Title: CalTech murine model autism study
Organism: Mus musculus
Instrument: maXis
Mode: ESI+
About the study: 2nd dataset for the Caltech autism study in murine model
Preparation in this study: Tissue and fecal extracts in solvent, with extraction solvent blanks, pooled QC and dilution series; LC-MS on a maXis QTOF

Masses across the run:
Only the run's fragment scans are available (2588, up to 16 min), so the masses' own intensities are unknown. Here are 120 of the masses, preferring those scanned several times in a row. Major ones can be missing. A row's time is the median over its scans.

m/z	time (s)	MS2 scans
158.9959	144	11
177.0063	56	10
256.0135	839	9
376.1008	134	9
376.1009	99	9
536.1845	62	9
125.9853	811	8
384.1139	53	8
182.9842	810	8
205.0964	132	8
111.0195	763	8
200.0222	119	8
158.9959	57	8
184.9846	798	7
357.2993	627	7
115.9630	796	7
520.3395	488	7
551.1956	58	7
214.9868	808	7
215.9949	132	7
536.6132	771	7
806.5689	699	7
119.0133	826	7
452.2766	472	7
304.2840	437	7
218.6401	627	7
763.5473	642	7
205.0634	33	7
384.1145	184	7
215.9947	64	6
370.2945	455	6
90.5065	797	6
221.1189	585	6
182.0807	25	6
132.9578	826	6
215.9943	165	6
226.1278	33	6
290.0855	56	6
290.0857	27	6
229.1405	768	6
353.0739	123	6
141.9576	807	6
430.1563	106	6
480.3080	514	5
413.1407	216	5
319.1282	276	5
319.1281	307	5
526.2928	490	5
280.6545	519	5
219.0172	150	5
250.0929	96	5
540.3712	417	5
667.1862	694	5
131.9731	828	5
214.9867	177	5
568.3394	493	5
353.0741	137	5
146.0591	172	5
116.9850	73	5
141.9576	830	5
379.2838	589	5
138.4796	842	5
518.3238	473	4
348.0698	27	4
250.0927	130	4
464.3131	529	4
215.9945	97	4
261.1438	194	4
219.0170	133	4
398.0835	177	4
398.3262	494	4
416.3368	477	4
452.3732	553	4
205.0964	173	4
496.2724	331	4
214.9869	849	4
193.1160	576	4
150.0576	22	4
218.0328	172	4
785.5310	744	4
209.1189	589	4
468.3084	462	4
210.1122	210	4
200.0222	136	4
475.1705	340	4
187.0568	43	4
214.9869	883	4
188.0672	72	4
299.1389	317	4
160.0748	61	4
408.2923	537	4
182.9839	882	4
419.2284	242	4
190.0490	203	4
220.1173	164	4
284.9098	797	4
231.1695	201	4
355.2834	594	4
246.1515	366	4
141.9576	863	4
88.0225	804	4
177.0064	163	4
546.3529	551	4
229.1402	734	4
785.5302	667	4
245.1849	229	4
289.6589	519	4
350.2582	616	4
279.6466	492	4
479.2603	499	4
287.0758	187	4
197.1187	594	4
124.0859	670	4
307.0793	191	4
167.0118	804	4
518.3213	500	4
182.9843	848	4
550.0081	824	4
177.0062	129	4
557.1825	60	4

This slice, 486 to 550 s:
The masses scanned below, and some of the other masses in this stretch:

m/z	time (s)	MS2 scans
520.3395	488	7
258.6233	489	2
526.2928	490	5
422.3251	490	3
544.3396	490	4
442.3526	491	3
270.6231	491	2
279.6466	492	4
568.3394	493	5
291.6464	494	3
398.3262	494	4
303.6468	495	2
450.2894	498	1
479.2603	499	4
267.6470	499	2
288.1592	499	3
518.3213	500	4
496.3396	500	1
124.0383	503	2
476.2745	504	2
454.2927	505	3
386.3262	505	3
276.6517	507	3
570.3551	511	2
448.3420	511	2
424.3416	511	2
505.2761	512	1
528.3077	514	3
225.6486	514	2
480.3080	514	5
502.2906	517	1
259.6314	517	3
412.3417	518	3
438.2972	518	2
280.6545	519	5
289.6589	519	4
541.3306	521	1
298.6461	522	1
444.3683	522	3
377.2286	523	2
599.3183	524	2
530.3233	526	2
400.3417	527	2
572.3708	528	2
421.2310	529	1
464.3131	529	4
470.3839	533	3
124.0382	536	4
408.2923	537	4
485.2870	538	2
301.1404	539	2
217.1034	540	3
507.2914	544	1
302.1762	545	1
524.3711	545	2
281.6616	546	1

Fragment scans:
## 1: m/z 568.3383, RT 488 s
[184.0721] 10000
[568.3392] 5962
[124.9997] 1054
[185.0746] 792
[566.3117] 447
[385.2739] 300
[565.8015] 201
The ion is C30H51NO7P+. Estimated probability 0.99.
Annotated peaks: m/z 568.3392 C30H51NO7P+ precursor; m/z 184.0721 C5H15NO4P+; m/z 124.9997 C2H6O4P+

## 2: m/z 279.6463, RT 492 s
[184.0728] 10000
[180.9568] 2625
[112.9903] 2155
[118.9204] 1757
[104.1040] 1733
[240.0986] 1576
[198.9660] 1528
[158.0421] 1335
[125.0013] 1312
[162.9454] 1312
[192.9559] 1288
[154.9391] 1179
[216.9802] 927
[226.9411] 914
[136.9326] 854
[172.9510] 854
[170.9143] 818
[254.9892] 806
No confident formula. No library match.

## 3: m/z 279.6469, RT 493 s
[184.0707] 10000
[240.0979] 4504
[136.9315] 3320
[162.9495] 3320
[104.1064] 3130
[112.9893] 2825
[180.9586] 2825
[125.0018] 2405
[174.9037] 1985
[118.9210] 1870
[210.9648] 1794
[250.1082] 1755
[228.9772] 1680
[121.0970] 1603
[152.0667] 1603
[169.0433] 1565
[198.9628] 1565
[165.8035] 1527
No confident formula. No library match.

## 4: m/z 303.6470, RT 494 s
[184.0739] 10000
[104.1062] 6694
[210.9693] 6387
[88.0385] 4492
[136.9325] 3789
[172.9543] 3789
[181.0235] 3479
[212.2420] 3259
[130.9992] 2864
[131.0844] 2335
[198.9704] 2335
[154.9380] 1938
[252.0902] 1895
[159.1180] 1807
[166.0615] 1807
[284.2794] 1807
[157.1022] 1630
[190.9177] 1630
Fragments with one fitting formula: 88.0385 C3H6NO2+. No confident formula. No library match.

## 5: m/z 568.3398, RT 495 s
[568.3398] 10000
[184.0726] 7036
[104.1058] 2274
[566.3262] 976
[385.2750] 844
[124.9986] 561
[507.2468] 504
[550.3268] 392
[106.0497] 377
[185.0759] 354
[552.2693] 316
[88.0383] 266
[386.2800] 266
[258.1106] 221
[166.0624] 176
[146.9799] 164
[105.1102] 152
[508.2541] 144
Fragments with one fitting formula: 106.0497 C3H8NO3+, 104.1058 C5H14NO+. Commonly read as 104.1058 (choline), though other structures fit. No confident formula. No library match.

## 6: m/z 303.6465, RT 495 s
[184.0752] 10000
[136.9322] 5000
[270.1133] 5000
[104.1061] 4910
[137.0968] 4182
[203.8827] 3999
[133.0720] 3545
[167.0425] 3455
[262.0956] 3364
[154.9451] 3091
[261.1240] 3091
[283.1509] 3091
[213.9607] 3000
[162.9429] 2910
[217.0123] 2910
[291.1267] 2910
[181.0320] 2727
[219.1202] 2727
No confident formula. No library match.

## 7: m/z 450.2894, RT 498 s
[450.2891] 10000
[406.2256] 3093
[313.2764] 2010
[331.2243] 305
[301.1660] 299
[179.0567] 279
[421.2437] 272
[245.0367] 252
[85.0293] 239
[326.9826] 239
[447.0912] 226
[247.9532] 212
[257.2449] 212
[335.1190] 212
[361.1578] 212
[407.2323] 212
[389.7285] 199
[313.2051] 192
Best ion formula, uncertain: C31H36N3+. Estimated probability 0.84.
Annotated peaks: m/z 450.2891 C31H36N3+ precursor; m/z 406.2256 C28H28N3+ (loss of C3H8)

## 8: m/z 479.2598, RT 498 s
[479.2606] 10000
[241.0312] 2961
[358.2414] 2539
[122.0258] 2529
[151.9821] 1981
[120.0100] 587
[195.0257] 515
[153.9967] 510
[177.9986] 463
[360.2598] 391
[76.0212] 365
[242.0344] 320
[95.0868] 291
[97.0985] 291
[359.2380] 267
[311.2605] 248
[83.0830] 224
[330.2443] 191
The ion is C22H43N2O5S2+. Estimated probability 0.99.
Annotated peaks: m/z 479.2606 C22H43N2O5S2+ precursor; m/z 330.2443 C18H36NO2S+; m/z 195.0257 C13H7S+; m/z 177.9986 C5H8NO2S2+; m/z 151.9821 C3H6NO2S2+; m/z 122.0258 C3H8NO2S+; m/z 120.0100 C3H6NO2S+; m/z 76.0212 C2H6NS+

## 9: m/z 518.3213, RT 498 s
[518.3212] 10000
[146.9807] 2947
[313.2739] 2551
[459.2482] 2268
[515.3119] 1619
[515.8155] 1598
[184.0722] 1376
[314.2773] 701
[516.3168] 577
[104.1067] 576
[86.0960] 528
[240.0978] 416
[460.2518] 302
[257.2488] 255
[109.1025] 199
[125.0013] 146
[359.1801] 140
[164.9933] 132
Probably LPC 16:0, C24H50NO7P, as [M+Na]+. Estimated probability 0.85.
Annotated peaks: m/z 518.3212 C24H50NNaO7P+ precursor; m/z 313.2739 C22H35N+•; m/z 146.9807 C2H5NaO4P+; m/z 104.1067 C5H14NO+; m/z 86.0960 C5H12N+

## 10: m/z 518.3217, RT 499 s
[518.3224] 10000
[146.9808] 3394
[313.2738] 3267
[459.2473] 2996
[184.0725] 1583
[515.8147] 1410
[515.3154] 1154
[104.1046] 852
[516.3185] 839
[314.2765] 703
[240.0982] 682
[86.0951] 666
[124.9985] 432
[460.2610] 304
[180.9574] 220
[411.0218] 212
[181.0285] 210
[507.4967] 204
Mass differences fit C3H9N to 459.2473. No confident formula. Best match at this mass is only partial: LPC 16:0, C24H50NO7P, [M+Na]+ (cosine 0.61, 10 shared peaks).

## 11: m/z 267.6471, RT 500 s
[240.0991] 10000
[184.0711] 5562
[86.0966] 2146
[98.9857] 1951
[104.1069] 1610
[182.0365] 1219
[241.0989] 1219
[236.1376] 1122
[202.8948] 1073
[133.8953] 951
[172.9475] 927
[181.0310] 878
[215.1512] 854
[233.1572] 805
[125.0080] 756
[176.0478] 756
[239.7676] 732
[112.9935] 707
No confident formula. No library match.

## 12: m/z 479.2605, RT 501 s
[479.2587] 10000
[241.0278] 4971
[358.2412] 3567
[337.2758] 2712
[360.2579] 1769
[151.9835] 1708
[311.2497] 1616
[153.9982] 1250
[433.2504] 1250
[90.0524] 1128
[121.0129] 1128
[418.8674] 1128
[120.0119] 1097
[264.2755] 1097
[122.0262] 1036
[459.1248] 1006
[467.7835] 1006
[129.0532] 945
The ion is C22H43N2O5S2+. A better scan would help confirm this.

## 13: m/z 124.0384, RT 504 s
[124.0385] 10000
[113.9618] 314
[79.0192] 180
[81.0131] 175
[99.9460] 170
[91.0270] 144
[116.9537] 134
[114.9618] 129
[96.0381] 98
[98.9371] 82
Best ion formula, uncertain: C6H6NO2+. A better scan would help confirm this.

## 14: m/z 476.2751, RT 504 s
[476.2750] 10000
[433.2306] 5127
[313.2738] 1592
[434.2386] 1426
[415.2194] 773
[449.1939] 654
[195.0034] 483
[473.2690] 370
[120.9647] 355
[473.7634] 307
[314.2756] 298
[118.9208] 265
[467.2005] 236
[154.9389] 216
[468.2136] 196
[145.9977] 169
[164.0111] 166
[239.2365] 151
Candidate ion formulas, none certain: C25H38N3O6+ 0.32; C26H42N3OS2+ 0.10. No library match.

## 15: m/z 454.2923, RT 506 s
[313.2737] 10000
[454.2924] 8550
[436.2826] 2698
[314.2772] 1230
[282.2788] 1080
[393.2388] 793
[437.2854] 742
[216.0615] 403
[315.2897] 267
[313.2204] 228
Level 3: LPE 16:0 | C21H44NO7P | [M+H]+.
Annotated peaks: m/z 454.2924 C21H45NO7P+ precursor; m/z 393.2388 C19H38O6P+ (loss of C2H7NO); m/z 216.0615 C5H15NO6P+

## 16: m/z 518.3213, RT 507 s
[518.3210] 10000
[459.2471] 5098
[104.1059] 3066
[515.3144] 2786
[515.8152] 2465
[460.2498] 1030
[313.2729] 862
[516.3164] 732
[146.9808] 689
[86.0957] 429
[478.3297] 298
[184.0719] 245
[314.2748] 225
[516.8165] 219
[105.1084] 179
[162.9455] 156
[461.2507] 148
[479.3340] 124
Probably LPC 16:0, C24H50NO7P, as [M+Na]+. Estimated probability 0.89.
Annotated peaks: m/z 459.2471 C21H41NaO7P+ (loss of C3H9N); m/z 313.2729 C19H37O3+; m/z 146.9808 C2H5NaO4P+; m/z 104.1059 C5H14NO+; m/z 86.0957 C5H12N+

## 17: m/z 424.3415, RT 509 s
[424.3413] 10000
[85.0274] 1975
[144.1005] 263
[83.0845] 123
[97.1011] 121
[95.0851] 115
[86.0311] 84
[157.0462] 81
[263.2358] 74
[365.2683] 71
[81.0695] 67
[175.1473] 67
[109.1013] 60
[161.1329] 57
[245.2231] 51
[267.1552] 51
The ion is C25H46NO4+. Estimated probability 1.00. Likely class: Fatty Acyls.
Annotated peaks: m/z 424.3413 C25H46NO4+ precursor; m/z 144.1005 C7H14NO2+; m/z 97.1011 C7H13+; m/z 95.0851 C7H11+; m/z 85.0274 C4H5O2+; m/z 83.0845 C6H11+

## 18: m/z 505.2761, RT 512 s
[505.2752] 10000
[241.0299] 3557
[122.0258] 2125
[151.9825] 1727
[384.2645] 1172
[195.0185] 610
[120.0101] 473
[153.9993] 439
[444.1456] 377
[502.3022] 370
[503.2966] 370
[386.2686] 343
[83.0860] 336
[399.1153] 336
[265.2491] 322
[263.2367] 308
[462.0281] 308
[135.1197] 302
Best ion formula, uncertain: C26H42NaO8+.

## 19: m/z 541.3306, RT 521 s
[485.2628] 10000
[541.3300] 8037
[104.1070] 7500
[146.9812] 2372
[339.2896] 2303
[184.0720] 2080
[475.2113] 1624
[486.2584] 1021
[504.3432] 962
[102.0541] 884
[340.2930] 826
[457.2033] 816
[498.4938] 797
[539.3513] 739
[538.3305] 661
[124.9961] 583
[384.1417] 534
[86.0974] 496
Fragments with one fitting formula: 104.1070 C5H14NO+, 102.0541 C4H8NO2+. Commonly read as 104.1070 (choline), though other structures fit. No confident formula. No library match.

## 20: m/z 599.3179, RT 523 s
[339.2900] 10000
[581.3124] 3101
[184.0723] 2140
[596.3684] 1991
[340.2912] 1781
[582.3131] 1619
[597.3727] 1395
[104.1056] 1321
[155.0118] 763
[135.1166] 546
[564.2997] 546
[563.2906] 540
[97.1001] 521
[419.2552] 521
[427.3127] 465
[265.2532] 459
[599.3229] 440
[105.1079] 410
Best ion formula, uncertain: C27H52O12P+. A better scan would help confirm this.

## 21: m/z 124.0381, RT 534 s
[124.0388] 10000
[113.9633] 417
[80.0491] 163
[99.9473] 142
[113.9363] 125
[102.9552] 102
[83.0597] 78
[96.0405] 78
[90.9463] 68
Mass differences fit CO2 to 80.0491. Fragments with one fitting formula: 80.0491 C5H6N+. No confident formula. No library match.

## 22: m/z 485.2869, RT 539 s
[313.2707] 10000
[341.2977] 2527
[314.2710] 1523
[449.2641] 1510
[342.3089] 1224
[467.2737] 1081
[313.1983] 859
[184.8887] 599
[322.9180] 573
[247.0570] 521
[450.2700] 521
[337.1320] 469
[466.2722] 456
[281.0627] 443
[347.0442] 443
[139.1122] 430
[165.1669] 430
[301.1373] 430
Probably LPG 16:0, C22H45O9P, as [M+H]+. Estimated probability 0.74.
Annotated peaks: m/z 467.2737 C22H44O8P+ (loss of H2O); m/z 449.2641 C22H42O7P+ (loss of 2 H2O); m/z 313.2707 C19H37O3+; m/z 247.0570 C6H16O8P+

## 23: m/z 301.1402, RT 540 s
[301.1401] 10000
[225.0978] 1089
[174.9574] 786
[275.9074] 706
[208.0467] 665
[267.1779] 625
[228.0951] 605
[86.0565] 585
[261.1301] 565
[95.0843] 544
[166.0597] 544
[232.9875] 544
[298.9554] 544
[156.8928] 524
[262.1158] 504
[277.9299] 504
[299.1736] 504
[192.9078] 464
The ion is C16H22NaO4+. Another ion of the same compound would help confirm this.

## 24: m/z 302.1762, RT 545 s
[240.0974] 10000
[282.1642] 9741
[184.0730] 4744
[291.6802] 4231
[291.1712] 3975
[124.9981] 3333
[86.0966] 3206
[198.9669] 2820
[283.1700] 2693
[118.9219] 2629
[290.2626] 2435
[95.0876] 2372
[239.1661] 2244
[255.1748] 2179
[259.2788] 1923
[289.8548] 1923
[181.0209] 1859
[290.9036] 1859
Fragments with one fitting formula: 86.0966 C5H12N+. No confident formula. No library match.

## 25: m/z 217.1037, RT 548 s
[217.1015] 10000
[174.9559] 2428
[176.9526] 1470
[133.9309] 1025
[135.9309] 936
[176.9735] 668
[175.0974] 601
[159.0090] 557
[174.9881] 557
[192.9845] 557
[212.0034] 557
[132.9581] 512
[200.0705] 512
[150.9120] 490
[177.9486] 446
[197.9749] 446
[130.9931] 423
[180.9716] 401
Likely inorganic or metal-containing ion. A better scan would help confirm this. Estimated probability 0.75.

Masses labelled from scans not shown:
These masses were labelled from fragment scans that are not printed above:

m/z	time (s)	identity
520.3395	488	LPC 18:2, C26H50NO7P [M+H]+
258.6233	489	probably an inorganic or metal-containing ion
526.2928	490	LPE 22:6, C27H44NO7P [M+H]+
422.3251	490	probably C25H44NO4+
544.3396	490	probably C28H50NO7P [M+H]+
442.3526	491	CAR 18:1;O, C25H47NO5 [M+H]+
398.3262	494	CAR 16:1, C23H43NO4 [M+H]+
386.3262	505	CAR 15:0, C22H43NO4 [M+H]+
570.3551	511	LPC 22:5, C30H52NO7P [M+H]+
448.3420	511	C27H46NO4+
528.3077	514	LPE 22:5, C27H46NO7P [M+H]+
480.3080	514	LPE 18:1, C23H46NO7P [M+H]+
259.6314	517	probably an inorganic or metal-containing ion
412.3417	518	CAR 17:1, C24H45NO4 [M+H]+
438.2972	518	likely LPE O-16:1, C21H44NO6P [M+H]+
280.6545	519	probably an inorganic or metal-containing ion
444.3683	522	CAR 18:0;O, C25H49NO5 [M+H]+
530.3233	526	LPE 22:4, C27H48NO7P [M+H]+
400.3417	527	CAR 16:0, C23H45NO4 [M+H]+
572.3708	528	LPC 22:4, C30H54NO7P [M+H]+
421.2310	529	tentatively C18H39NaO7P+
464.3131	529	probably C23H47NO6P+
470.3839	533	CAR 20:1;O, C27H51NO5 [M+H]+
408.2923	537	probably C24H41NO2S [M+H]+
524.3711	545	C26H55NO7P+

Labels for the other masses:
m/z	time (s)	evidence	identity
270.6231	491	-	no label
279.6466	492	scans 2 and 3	no label
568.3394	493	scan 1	C30H51NO7P+
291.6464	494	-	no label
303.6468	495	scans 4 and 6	no label
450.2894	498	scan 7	tentatively C31H36N3+
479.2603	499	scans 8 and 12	C22H43N2O5S2+
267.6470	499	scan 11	no label
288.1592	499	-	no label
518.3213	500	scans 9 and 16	likely LPC 16:0, C24H50NO7P [M+Na]+
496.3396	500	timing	probably [M+H]+ of the molecule that gives 518.3213 (likely LPC 16:0)
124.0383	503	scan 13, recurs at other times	tentatively C6H6NO2+ (perhaps background, or a peak's tail)
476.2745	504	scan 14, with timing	probably [M+Na]+ of the molecule that gives 454.2927 (LPE 16:0)
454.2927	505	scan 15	LPE 16:0, C21H44NO7P [M+H]+
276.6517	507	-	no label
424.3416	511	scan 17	C25H46NO4+
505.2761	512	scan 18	tentatively C26H42NaO8+
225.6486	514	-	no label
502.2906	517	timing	probably [M+Na]+ of the molecule that gives 480.3080 (LPE 18:1)
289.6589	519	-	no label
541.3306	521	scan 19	no label
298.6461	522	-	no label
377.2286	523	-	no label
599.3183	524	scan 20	tentatively C27H52O12P+
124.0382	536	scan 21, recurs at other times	no label (perhaps background, or a peak's tail)
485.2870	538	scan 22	likely LPG 16:0, C22H45O9P [M+H]+
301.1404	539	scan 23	probably C16H22NaO4+
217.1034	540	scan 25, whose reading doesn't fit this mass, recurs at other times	no label (perhaps background, or a peak's tail)
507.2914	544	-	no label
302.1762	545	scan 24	no label
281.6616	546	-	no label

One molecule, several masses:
- At 500 s, 2 masses probably come from one molecule, likely LPC 16:0 (C24H50NO7P): 518.3213 [M+Na]+ and 496.3396 [M+H]+.
- At 505 s, 2 masses probably come from one molecule, LPE 16:0 (C21H44NO7P): 454.2927 [M+H]+ and 476.2745 [M+Na]+.
- At 514 s, 2 masses probably come from one molecule, LPE 18:1 (C23H46NO7P): 480.3080 [M+H]+ and 502.2906 [M+Na]+.